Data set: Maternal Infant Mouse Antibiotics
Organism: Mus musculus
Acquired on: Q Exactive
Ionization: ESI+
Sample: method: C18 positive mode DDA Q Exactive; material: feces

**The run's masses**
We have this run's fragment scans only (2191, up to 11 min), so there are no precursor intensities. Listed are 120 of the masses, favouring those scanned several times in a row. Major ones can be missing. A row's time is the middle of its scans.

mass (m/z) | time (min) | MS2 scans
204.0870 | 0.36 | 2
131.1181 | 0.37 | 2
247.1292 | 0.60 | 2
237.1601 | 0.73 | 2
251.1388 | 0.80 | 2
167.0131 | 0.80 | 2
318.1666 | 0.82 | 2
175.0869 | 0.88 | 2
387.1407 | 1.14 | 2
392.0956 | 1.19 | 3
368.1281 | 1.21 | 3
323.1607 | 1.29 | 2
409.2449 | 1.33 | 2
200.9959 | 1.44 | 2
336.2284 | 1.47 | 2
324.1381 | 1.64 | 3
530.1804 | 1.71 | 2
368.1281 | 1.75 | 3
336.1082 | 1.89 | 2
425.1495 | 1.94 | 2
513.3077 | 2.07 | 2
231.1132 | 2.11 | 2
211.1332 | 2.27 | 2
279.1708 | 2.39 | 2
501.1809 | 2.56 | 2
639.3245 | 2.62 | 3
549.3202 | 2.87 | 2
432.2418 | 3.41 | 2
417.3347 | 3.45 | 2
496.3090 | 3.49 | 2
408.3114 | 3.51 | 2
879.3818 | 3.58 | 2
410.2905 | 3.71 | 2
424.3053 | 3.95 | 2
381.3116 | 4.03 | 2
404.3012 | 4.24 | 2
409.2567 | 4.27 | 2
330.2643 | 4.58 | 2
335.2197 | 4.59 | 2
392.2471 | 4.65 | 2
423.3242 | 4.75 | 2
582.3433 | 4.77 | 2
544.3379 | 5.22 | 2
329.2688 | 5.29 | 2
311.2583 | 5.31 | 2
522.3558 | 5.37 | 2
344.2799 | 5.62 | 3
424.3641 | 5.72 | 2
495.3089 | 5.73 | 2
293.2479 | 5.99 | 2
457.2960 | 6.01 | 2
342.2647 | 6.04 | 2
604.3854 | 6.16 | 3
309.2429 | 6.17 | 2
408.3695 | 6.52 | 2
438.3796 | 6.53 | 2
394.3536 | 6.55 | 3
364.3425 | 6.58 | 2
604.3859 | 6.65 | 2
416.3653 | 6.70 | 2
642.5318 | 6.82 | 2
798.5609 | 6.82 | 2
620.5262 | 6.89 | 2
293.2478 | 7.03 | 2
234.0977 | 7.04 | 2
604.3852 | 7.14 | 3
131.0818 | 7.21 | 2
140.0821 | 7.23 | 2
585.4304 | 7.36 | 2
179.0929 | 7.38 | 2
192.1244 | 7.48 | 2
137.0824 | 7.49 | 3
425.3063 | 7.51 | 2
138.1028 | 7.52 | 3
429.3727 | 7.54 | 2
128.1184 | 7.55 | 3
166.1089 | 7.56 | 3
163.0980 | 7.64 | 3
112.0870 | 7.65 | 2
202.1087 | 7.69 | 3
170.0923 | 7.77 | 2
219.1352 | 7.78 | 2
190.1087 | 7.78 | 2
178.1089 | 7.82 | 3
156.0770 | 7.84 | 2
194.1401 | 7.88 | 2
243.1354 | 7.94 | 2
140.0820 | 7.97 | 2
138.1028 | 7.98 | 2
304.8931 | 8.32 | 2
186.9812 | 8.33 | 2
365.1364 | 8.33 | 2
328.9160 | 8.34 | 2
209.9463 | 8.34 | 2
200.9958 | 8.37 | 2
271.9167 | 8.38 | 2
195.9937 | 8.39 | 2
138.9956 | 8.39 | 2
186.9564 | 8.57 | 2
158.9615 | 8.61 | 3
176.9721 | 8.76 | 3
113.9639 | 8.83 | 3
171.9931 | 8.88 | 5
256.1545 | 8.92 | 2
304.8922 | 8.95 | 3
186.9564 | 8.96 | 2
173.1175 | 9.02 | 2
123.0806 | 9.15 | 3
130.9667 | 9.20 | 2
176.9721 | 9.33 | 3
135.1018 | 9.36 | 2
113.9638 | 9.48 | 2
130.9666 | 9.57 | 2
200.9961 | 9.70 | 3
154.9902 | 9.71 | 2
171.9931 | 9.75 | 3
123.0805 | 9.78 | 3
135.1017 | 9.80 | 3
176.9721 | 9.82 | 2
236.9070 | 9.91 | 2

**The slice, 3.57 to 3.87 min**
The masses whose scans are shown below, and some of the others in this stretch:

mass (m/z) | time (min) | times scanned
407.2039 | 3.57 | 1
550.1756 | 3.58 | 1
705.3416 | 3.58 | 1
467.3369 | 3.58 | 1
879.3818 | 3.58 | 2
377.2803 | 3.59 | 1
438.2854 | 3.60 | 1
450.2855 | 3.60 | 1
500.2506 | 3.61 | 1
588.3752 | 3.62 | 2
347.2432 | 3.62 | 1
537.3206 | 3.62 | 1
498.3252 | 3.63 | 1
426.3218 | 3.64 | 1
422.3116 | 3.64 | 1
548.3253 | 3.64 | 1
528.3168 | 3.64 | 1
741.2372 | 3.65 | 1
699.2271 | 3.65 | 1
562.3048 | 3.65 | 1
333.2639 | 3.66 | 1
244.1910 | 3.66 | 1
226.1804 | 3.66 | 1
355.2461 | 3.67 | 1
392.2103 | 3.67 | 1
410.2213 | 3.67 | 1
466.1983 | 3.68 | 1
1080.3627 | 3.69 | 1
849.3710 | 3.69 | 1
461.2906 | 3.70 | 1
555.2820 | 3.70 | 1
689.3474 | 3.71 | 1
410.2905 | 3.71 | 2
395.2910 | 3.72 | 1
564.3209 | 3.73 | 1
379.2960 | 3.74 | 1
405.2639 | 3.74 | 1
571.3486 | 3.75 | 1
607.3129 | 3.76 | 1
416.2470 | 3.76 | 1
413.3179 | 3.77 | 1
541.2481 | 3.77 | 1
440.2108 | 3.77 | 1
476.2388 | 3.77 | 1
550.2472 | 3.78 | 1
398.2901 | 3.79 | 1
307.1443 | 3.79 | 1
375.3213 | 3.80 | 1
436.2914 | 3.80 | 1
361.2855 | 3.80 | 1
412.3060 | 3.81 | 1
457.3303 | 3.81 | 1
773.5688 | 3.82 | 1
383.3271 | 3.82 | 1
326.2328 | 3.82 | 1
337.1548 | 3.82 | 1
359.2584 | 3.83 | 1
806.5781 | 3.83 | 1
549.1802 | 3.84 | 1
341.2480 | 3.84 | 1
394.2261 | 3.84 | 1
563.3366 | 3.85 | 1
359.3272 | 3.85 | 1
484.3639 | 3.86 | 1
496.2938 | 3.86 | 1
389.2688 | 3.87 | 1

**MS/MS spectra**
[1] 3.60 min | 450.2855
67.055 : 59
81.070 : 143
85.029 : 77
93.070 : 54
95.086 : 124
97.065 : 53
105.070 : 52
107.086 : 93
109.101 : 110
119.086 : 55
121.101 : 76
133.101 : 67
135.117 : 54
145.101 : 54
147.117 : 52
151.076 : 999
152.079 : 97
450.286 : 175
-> Tentative composition C25H40NO6+. Confidence 0.58.
Peak formulas, by exact mass:
67.055 C5H7+
81.070 C6H9+
85.029 C4H5O2+
93.070 C7H9+
95.086 C7H11+
97.065 C6H9O+
105.070 C8H9+
107.086 C8H11+
109.101 C8H13+
119.086 C9H11+
121.101 C9H13+
133.101 C10H13+
135.117 C10H15+
145.101 C11H13+
147.117 C11H15+
151.076 C9H11O2+
450.286 C25H40NO6+ precursor

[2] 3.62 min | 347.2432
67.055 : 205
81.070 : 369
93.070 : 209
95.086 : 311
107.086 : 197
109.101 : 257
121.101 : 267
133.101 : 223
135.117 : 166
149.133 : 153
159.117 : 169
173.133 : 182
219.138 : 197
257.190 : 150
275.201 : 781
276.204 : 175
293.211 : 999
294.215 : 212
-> Ion C18H35O6+, likely [M+H]+ of C18H34O6; structure open. Confidence 0.98. Likely class: Fatty Acyls.
Peak formulas, by exact mass:
67.055 C5H7+
81.070 C6H9+
93.070 C7H9+
95.086 C7H11+
107.086 C8H11+
109.101 C8H13+
121.101 C9H13+
133.101 C10H13+
135.117 C10H15+
149.133 C11H17+
159.117 C12H15+
173.133 C13H17+
257.190 C18H25O+
275.201 C18H27O2+
293.211 C18H29O3+ (3 H2O lost)

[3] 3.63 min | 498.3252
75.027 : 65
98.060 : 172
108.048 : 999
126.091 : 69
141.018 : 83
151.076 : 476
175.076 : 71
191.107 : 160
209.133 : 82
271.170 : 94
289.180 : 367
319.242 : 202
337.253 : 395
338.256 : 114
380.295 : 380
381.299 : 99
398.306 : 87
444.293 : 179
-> Tentatively CC(CCC(=O)NCCS(C)=O)C1CCC2C3C(O)CC4CC(O)CCC4(C)C3CC(O)C12C (C27H47NO5S, [M+H]+). Confidence 0.70. Likely class: Steroids and steroid derivatives.
Possible structures for C27H47NO5S [M+H]+ (probability):
70% CC(CCC(=O)NCCS(C)=O)C1CCC2C3C(O)CC4CC(O)CCC4(C)C3CC(O)C12C
30% other
Peak formulas, by exact mass:
75.027 C3H7S+
98.060 C5H8NO+
108.048 C3H10NOS+
126.091 C7H12NO+
141.018 C6H5O4+
151.076 C9H11O2+
175.076 C11H11O2+
191.107 C12H15O2+
209.133 C16H17+
271.170 C18H23O2+
289.180 C18H25O3+
319.242 C24H31+
337.253 C24H33O+
380.295 C26H38NO+
398.306 C26H40NO2+
444.293 C27H42NO2S+ (3 H2O lost)

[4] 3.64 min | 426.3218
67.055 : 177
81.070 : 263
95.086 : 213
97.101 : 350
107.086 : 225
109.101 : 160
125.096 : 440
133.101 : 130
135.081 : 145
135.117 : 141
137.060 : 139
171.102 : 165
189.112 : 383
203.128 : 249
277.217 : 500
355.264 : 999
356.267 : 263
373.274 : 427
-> Ion C24H44NO5+, likely [M+NH4]+ of C24H40O5; structure open. Confidence 0.97. Likely class: Steroids and steroid derivatives.
Possible structures for C24H40O5 [M+NH4]+ (probability):
6% CC(CCC(=O)O)C1CCC2C3C(CCC12C)C1(C)CCC(O)CC1CC3(O)O
5% cholic acid, CC(CCC(=O)O)C1CCC2C3C(O)CC4CC(O)CCC4(C)C3CC(O)C12C
4% CC(CCC(=O)O)C1C(O)CC2C3C(O)CC4CCCCC4(C)C3CC(O)C21C
4% CC(CCC(=O)O)C1CCC2C3C(O)CC4CC(O)CCC4(C)C3C(O)CC12C
4% CC(CCC(=O)O)C1CC(O)C2C3CCC4CC(O)CCC4(C)C3C(O)CC12C
77% other
Peak formulas, by exact mass:
67.055 C5H7+
81.070 C6H9+
95.086 C7H11+
97.101 C7H13+
107.086 C8H11+
109.101 C8H13+
125.096 C8H13O+
133.101 C10H13+
135.081 C9H11O+
135.117 C10H15+
137.060 C8H9O2+
171.102 C9H15O3+
189.112 C9H17O4+
203.128 C10H19O4+
277.217 C18H29O2+
355.264 C24H35O2+
373.274 C24H37O3+ (2 H2O + NH3 lost)

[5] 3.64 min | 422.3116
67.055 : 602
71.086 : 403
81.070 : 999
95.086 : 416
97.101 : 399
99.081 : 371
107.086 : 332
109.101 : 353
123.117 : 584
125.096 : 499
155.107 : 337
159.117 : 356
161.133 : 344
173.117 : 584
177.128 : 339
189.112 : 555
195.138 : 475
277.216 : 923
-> Likely the lipid MG 18:1;O3 (C21H40O7, [M+NH4]+). Confidence 0.83.
Peak formulas, by exact mass:
67.055 C5H7+
71.086 C5H11+
81.070 C6H9+
95.086 C7H11+
97.101 C7H13+
99.081 C6H11O+
107.086 C8H11+
109.101 C8H13+
123.117 C9H15+
125.096 C8H13O+
155.107 C9H15O2+
159.117 C12H15+
161.133 C12H17+
173.117 C9H17O3+
177.128 C12H17O+
189.112 C9H17O4+
195.138 C12H19O2+
277.216 C18H29O2+

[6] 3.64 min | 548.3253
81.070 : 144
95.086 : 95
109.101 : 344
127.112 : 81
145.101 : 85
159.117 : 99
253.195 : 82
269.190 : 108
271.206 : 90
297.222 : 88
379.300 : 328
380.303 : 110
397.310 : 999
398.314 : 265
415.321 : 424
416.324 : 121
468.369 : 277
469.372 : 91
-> The ion is C27H50NO8S+.

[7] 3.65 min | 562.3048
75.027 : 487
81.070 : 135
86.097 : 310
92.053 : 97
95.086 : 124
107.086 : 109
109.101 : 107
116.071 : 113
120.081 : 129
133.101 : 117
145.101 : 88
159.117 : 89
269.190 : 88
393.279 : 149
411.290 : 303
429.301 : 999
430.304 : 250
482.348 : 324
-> Tentative composition C27H48NO9S+. This scan alone may not settle the call. Confidence 0.80.
Peak formulas, by exact mass:
75.027 C3H7S+
81.070 C6H9+
95.086 C7H11+
107.086 C8H11+
109.101 C8H13+
133.101 C10H13+
145.101 C11H13+
159.117 C12H15+
269.190 C19H25O+
482.348 C27H48NO6+ (SO3 lost)

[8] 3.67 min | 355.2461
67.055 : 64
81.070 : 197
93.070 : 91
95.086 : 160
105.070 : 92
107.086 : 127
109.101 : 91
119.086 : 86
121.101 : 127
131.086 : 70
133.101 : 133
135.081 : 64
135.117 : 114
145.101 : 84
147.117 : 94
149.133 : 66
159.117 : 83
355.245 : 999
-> Candidate ion formulas, none certain: C18H36NaO5+, score 0.14. Low-mass fragments fit 159.117 C12H15+, 149.133 C11H17+, 147.117 C11H15+, 145.101 C11H13+, 135.117 C10H15+, 135.081 C9H11O+, 133.101 C10H13+, 131.086 C10H11+, 121.101 C9H13+, 119.086 C9H11+, 109.101 C8H13+, 107.086 C8H11+, 105.070 C8H9+, 95.086 C7H11+, 93.070 C7H9+, 81.070 C6H9+, 67.055 C5H7+.

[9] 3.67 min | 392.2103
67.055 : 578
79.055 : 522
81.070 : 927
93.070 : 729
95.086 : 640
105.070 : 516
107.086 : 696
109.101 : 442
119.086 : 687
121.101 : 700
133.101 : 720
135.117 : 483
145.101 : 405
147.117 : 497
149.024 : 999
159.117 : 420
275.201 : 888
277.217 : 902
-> Tentative composition C18H34NO6S+. This scan alone may not settle the call. Confidence 0.72.
Peak formulas, by exact mass:
67.055 C5H7+
79.055 C6H7+
81.070 C6H9+
93.070 C7H9+
95.086 C7H11+
105.070 C8H9+
107.086 C8H11+
109.101 C8H13+
119.086 C9H11+
121.101 C9H13+
133.101 C10H13+
135.117 C10H15+
145.101 C11H13+
147.117 C11H15+
149.024 C8H5O3+
159.117 C12H15+

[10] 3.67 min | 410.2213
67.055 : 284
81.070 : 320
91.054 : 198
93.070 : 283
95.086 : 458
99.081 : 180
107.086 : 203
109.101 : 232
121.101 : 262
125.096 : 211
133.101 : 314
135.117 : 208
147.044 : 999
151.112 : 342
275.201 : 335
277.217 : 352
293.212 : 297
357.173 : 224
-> Tentative composition C18H36NO7S+. Confidence 0.78.
Peak formulas, by exact mass:
67.055 C5H7+
81.070 C6H9+
91.054 C7H7+
93.070 C7H9+
95.086 C7H11+
99.081 C6H11O+
107.086 C8H11+
109.101 C8H13+
121.101 C9H13+
125.096 C8H13O+
133.101 C10H13+
135.117 C10H15+
147.044 C9H7O2+
151.112 C10H15O+
357.173 C18H29O5S+ (2 H2O + NH3 lost)

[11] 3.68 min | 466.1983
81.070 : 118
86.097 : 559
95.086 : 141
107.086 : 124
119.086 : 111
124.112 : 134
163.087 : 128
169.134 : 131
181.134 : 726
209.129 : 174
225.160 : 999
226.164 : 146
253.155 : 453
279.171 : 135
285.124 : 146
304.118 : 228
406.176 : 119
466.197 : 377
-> Tentative composition C25H28N3O6+. The call may need more than this one scan. Confidence 0.54.
Possible structures for C25H27N3O6 [M+H]+ (probability):
11% Uroerythrin, C=CC1=C(C)C(=O)N=C1C=c1[nH]c(=Cc2[nH]c(O)c(C)c2CCC(=O)O)c(CCC(=O)O)c1C
10% C=CC1=C(C)C(=Cc2[nH]c(C=C3NC(=O)C(C)=C3CCC(=O)O)c(CCC(=O)O)c2C)NC1=O
79% other
Peak formulas, by exact mass:
81.070 C6H9+
86.097 C5H12N+
95.086 C7H11+
107.086 C8H11+
119.086 C9H11+
124.112 C8H14N+
163.087 C9H11N2O+
169.134 C9H17N2O+
181.134 C10H17N2O+
209.129 C11H17N2O2+
225.160 C12H21N2O2+
253.155 C13H21N2O3+
279.171 C15H23N2O3+
285.124 C16H17N2O3+
304.118 C16H18NO5+
406.176 C23H24N3O4+ (C2H4O2 lost)
466.197 C25H28N3O6+ precursor

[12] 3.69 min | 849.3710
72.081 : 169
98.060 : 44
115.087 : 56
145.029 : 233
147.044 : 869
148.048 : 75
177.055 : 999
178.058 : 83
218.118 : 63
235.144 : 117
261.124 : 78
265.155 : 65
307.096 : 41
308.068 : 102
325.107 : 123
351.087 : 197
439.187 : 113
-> Tentative composition C47H53N4O11+. Confidence 0.77.
Peak formulas, by exact mass:
72.081 C4H10N+
98.060 C5H8NO+
115.087 C5H11N2O+
145.029 C9H5O2+
147.044 C9H7O2+
177.055 C10H9O3+
218.118 C13H16NO2+
235.144 C13H19N2O2+
261.124 C14H17N2O3+
265.155 C14H21N2O3+
307.096 C19H15O4+
308.068 C18H12O5+•
325.107 C19H17O5+
351.087 C20H15O6+
439.187 C24H27N2O6+

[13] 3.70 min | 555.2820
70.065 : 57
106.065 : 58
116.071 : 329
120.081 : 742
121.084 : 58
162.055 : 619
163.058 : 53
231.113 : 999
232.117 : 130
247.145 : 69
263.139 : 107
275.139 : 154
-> Tentative composition C29H39N4O7+. Confidence 0.87.
Peak formulas, by exact mass:
70.065 C4H8N+
106.065 C7H8N+
116.071 C5H10NO2+
120.081 C8H10N+
162.055 C9H8NO2+
231.113 C13H15N2O2+
247.145 C14H19N2O2+
263.139 C14H19N2O3+
275.139 C15H19N2O3+

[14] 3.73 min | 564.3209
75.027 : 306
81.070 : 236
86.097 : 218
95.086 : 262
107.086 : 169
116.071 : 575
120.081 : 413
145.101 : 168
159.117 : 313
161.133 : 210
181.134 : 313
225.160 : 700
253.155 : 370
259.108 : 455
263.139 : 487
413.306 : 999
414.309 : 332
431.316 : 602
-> The ion is C27H50NO9S+. Confidence 0.97. Likely class: Steroids and steroid derivatives. This scan alone may not settle the call.
Peak formulas, by exact mass:
75.027 C3H7S+
81.070 C6H9+
95.086 C7H11+
107.086 C8H11+
145.101 C11H13+
159.117 C12H15+
161.133 C12H17+

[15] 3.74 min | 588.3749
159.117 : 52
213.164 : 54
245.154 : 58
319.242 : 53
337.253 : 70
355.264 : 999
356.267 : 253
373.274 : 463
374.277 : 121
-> Ion C30H54NO10+, likely [M+NH4]+ of C30H50O10; structure open. Much of the strong signal is not assigned to this ion.

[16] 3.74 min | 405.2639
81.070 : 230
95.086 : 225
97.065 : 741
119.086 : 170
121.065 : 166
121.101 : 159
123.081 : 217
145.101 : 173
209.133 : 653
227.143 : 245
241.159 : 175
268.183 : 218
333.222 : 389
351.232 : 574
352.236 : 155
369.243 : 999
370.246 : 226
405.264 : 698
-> Tentatively 7alpha,12alpha-dihydroxy-3-oxochol-4-en-24-oate, CC(CCC(=O)O)C1CCC2C3C(O)CC4=CC(=O)CCC4(C)C3CC(O)C12C or a related isomer (C24H36O5, [M+H]+). Confidence 0.51. Likely class: Steroids and steroid derivatives.
Possible structures for C24H36O5 [M+H]+ (probability):
36% 7alpha,12alpha-dihydroxy-3-oxochol-4-en-24-oate, CC(CCC(=O)O)C1CCC2C3C(O)CC4=CC(=O)CCC4(C)C3CC(O)C12C
12% 3alpha,12alpha-Dihydroxy-6-oxo-5beta-chol-7-en-24-oic Acid, CC(CCC(=O)O)C1CCC2C3=CC(=O)C4CC(O)CCC4(C)C3CC(O)C21C
52% other
Peak formulas, by exact mass:
81.070 C6H9+
95.086 C7H11+
97.065 C6H9O+
119.086 C9H11+
121.065 C8H9O+
121.101 C9H13+
123.081 C8H11O+
145.101 C11H13+
209.133 C16H17+
227.143 C16H19O+
241.159 C17H21O+
268.183 C19H24O+•
333.222 C24H29O+
351.232 C24H31O2+ (3 H2O lost)
369.243 C24H33O3+ (2 H2O lost)
405.264 C24H37O5+ precursor

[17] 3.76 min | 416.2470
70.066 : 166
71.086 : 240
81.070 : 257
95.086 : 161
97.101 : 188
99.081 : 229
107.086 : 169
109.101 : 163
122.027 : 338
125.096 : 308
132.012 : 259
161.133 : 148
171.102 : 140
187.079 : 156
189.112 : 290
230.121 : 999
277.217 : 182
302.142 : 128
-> Tentative composition C21H38NO5S+. Confidence 0.69.
Peak formulas, by exact mass:
70.066 C4H8N+
71.086 C5H11+
81.070 C6H9+
95.086 C7H11+
97.101 C7H13+
99.081 C6H11O+
107.086 C8H11+
109.101 C8H13+
122.027 C3H8NO2S+
125.096 C8H13O+
132.012 C4H6NO2S+
161.133 C12H17+
171.102 C9H15O3+
187.079 C9H15O2S+
189.112 C9H17O4+
230.121 C11H20NO2S+
277.217 C18H29O2+
302.142 C14H24NO4S+

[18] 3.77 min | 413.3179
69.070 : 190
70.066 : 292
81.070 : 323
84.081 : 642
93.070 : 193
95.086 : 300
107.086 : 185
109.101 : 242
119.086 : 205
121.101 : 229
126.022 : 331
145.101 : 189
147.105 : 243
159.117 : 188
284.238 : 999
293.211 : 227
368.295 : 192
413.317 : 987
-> Low-mass fragments fit 159.117 C12H15+, 145.101 C11H13+, 121.101 C9H13+, 119.086 C9H11+, 109.101 C8H13+, 107.086 C8H11+, 95.086 C7H11+, 93.070 C7H9+, 84.081 C5H10N+, 81.070 C6H9+, 70.066 C4H8N+, 69.070 C5H9+. Possible markers: 84.081 (lysine or pipecolate immonium), 70.066 (proline immonium).

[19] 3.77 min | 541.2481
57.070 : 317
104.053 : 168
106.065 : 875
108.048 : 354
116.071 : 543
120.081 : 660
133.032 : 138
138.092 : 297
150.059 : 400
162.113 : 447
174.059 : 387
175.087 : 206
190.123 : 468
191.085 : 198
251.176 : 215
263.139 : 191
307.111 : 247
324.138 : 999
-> Candidate ion formulas, none certain: C28H37N4O5S+, score 0.15. Low-mass fragments fit 162.113 C7H16NO3+, 138.092 C8H12NO+, 120.081 C8H10N+, 116.071 C5H10NO2+, 106.065 C7H8N+, 57.070 C4H9+. Possible markers: 120.081 (phenylalanine immonium).

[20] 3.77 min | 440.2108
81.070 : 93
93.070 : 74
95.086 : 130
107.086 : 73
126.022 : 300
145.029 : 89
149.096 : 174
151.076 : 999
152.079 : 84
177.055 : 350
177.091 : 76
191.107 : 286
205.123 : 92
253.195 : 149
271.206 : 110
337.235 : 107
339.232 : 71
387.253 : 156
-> Ion C22H34NO6S+, likely [M+H]+ of C22H33NO6S; structure open. Confidence 0.77.
Possible structures for C22H33NO6S [M+H]+ (probability):
19% CC(=CCCC1(C)CCc2cc(O)c(C)c(C)c2O1)CCC(=O)NCCS(=O)(=O)O (in silico)
81% other
Peak formulas, by exact mass:
81.070 C6H9+
93.070 C7H9+
95.086 C7H11+
107.086 C8H11+
126.022 C2H8NO3S+
145.029 C9H5O2+
149.096 C10H13O+
151.076 C9H11O2+
177.055 C10H9O3+
177.091 C11H13O2+
191.107 C12H15O2+
205.123 C13H17O2+
253.195 C19H25+
271.206 C19H27O+

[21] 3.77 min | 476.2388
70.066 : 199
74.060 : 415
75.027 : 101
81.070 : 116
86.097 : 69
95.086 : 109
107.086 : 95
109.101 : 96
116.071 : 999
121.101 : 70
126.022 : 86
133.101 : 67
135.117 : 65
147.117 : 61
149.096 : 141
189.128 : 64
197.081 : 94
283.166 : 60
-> Candidate ion formulas, none certain: C26H39NO3PS+, score 0.09. Low-mass fragments fit 149.096 C10H13O+, 147.117 C11H15+, 135.117 C10H15+, 133.101 C10H13+, 121.101 C9H13+, 116.071 C5H10NO2+, 109.101 C8H13+, 107.086 C8H11+, 95.086 C7H11+, 86.097 C5H12N+, 81.070 C6H9+, 74.060 C3H8NO+, 70.066 C4H8N+. Possible markers: 70.066 (proline immonium).

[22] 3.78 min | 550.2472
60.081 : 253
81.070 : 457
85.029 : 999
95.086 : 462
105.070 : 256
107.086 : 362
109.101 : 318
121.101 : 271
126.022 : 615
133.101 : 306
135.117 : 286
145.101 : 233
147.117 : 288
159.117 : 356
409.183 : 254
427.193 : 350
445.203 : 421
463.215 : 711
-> Low-mass fragments fit 159.117 C12H15+, 147.117 C11H15+, 145.101 C11H13+, 135.117 C10H15+, 133.101 C10H13+, 121.101 C9H13+, 109.101 C8H13+, 107.086 C8H11+, 105.070 C8H9+, 95.086 C7H11+, 85.029 C4H5O2+, 81.070 C6H9+, 60.081 C3H10N+. Possible markers: 85.029 (the acylcarnitine marker).

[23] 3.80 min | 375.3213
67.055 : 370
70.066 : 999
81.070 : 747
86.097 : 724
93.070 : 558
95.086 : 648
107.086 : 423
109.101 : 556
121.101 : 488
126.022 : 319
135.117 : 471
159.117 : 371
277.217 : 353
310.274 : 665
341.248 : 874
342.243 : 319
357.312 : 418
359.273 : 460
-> Tentative composition C20H43N2O4+. This scan alone may not settle the call. Confidence 0.71.
Peak formulas, by exact mass:
67.055 C5H7+
70.066 C4H8N+
81.070 C6H9+
86.097 C5H12N+
93.070 C7H9+
95.086 C7H11+
107.086 C8H11+
109.101 C8H13+
121.101 C9H13+
135.117 C10H15+
159.117 C12H15+
310.274 C19H36NO2+
357.312 C20H41N2O3+ (H2O lost)

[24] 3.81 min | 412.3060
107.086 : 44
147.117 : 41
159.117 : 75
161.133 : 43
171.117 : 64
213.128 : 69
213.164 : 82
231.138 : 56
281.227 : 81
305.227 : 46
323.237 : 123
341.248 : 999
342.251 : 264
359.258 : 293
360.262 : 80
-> Tentatively Norcholic acid, CC(CC(=O)O)C1CCC2C3C(O)CC4CC(O)CCC4(C)C3CC(O)C12C (C23H38O5, [M+NH4]+). Confidence 0.53. Likely class: Steroids and steroid derivatives.
Possible structures for C23H38O5 [M+NH4]+ (probability):
53% Norcholic acid, CC(CC(=O)O)C1CCC2C3C(O)CC4CC(O)CCC4(C)C3CC(O)C12C
8% CC(CCC(=O)O)C1CCC2C1C(O)CC1C2C(O)CC2CC(O)CCC21C
5% CC(CCC(=O)O)C1CCC2C3C(O)CC4CC(O)CCC4C3CC(O)C12C
4% Noravicholic acid, CC(CC(=O)O)C1C(O)CC2C3C(O)CC4CC(O)CCC4(C)C3CCC21C
4% CC(CCC(=O)O)C1C(O)CC2C1CCC1C2C(O)CC2CC(O)CCC21C
26% other
Peak formulas, by exact mass:
107.086 C8H11+
147.117 C11H15+
159.117 C12H15+
161.133 C12H17+
171.117 C13H15+
213.128 C15H17O+
213.164 C16H21+
281.227 C21H29+
323.237 C23H31O+
341.248 C23H33O2+
359.258 C23H35O3+ (2 H2O + NH3 lost)

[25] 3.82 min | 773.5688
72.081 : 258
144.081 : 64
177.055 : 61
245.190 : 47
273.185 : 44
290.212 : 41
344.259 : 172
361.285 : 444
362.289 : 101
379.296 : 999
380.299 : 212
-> Low-mass fragments fit 144.081 C10H10N+, 72.081 C4H10N+.

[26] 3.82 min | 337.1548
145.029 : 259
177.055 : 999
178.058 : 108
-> [M+H]+ of C20H20N2O3, probably COc1cc(C=CC(=O)NCCc2c[nH]c3ccccc23)ccc1O. Confidence 0.76.
Possible structures for C20H20N2O3 [M+H]+ (probability):
76% COc1cc(C=CC(=O)NCCc2c[nH]c3ccccc23)ccc1O
24% other
Peak formulas, by exact mass:
145.029 C9H5O2+
177.055 C10H9O3+ feruloyl acylium

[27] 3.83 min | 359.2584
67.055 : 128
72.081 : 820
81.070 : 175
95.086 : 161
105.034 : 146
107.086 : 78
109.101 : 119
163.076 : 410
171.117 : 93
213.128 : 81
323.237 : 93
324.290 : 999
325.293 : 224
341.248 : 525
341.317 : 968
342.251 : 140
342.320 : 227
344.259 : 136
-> The ion is C23H35O3+. Much of the strong signal is not assigned to this ion.

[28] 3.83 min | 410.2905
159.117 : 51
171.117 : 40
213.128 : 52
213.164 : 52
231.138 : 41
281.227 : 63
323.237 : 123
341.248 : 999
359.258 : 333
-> Tentative composition C23H40NO5+.

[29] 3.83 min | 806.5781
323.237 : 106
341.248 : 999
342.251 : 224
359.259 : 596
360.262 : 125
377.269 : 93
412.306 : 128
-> Comes out with scan 24, and the two masses fit one molecule, C23H38O5, as [M+NH4]+ there and [2M+NH4]+ here. Likely Norcholic acid, CC(CC(=O)O)C1CCC2C3C(O)CC4CC(O)CCC4(C)C3CC(O)C12C or a close isomer (C23H38O5, [2M+NH4]+). Confidence 0.85. Likely class: Steroids and steroid derivatives. This ion alone may not settle the call.
Peak formulas, by exact mass:
323.237 C23H31O+
341.248 C23H33O2+
359.259 C23H35O3+
377.269 C23H37O4+
412.306 C23H42NO5+

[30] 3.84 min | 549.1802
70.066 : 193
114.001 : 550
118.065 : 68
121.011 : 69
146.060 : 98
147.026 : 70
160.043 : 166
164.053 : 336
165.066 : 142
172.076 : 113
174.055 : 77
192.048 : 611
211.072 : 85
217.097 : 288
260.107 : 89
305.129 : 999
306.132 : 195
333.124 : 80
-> Tentative composition C28H29N4O6S+. Confidence 0.70. Likely class: Peptidomimetics.
Peak formulas, by exact mass:
70.066 C4H8N+
114.001 C4H4NOS+
118.065 C8H8N+
121.011 C7H5S+
146.060 C9H8NO+
147.026 C9H7S+
160.043 C6H10NO2S+
164.053 C9H10NS+
165.066 C8H9N2O2+
172.076 C11H10NO+
174.055 C10H8NO2+
192.048 C10H10NOS+
211.072 C9H11N2O4+
217.097 C12H13N2O2+

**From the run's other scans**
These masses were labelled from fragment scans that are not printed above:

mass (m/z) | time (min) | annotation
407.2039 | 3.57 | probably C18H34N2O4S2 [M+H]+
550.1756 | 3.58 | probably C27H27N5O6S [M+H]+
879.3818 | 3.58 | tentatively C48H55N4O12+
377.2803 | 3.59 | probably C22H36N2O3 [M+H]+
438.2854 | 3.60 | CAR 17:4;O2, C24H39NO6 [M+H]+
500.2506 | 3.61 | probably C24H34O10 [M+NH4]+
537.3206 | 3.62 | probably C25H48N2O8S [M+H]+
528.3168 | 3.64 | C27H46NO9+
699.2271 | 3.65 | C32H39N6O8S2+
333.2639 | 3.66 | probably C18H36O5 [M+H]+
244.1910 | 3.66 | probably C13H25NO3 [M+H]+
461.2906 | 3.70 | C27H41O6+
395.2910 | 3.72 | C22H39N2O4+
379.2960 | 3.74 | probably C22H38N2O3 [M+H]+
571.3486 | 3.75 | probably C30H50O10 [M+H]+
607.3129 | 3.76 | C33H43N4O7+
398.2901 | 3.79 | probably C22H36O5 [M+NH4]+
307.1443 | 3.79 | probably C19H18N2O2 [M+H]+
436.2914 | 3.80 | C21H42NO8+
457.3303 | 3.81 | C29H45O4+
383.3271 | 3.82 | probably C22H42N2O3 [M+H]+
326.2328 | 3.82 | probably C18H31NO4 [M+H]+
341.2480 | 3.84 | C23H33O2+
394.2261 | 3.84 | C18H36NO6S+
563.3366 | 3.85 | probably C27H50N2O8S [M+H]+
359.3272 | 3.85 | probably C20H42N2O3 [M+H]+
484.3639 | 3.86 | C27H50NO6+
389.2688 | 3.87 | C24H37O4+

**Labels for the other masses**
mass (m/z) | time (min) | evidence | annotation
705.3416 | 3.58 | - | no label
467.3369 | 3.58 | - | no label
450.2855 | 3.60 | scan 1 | tentatively C25H40NO6+
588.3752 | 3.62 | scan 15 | probably C30H50O10 [M+NH4]+ (the spectrum may be mixed)
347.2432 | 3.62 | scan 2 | probably C18H34O6 [M+H]+
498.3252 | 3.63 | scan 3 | tentatively CC(CCC(=O)NCCS(C)=O)C1CCC2C3C(O)CC4CC(O)CCC4(C)C3CC(O)C12C, C27H47NO5S [M+H]+
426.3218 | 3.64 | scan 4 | probably C24H40O5 [M+NH4]+
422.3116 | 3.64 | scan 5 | likely MG 18:1;O3, C21H40O7 [M+NH4]+
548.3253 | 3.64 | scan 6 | probably C27H50NO8S+
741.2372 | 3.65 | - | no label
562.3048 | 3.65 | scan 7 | tentatively C27H48NO9S+
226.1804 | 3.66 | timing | probably [M+H-H2O]+ of the molecule that gives 244.1910 (C13H25NO3)
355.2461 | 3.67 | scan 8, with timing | probably [M+Na]+ of the molecule that gives 333.2639 (C18H36O5)
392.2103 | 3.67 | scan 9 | tentatively C18H34NO6S+
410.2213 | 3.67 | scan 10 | tentatively C18H36NO7S+
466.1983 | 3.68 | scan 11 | tentatively C25H28N3O6+
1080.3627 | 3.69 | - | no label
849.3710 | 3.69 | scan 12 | tentatively C47H53N4O11+
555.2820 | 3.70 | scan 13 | tentatively C29H39N4O7+
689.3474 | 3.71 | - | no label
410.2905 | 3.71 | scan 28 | tentatively C23H40NO5+
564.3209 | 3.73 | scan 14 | probably C27H50NO9S+
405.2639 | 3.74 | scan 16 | tentatively 7alpha,12alpha-dihydroxy-3-oxochol-4-en-24-oate or an isomer, C24H36O5 [M+H]+
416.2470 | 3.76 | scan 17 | tentatively C21H38NO5S+
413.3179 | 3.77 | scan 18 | no label
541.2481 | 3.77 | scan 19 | no label
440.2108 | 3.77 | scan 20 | probably C22H33NO6S [M+H]+
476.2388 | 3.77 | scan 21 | no label
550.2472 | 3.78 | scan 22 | no label
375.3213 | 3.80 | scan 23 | tentatively C20H43N2O4+
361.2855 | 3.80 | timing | probably [M+H-H2O]+ of the molecule that gives 379.2960 (C22H38N2O3)
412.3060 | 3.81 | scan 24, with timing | probably [M+NH4]+ of the molecule that gives 806.5781 (likely Norcholic acid or an isomer)
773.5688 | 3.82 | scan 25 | no label
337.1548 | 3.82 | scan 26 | likely COc1cc(C=CC(=O)NCCc2c[nH]c3ccccc23)ccc1O, C20H20N2O3 [M+H]+
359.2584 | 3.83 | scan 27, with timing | probably [M+H-2H2O]+ of the molecule that gives 806.5781 (likely Norcholic acid or an isomer)
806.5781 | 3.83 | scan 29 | likely Norcholic acid or an isomer, C23H38O5 [2M+NH4]+
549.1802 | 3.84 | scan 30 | tentatively C28H29N4O6S+
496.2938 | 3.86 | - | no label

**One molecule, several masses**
- At 3.66 min, 2 masses probably come from one molecule, C18H36O5: 333.2639 [M+H]+ and 355.2461 [M+Na]+.
- At 3.66 min, 2 masses probably come from one molecule, C13H25NO3: 244.1910 [M+H]+ and 226.1804 [M+H-H2O]+.
- At 3.74 min, 2 masses probably come from one molecule, C22H38N2O3: 379.2960 [M+H]+ and 361.2855 [M+H-H2O]+.
- At 3.83 min, 3 masses probably come from one molecule, likely Norcholic acid or an isomer (C23H38O5): 806.5781 [2M+NH4]+, 412.3060 [M+NH4]+ and 359.2584 [M+H-2H2O]+.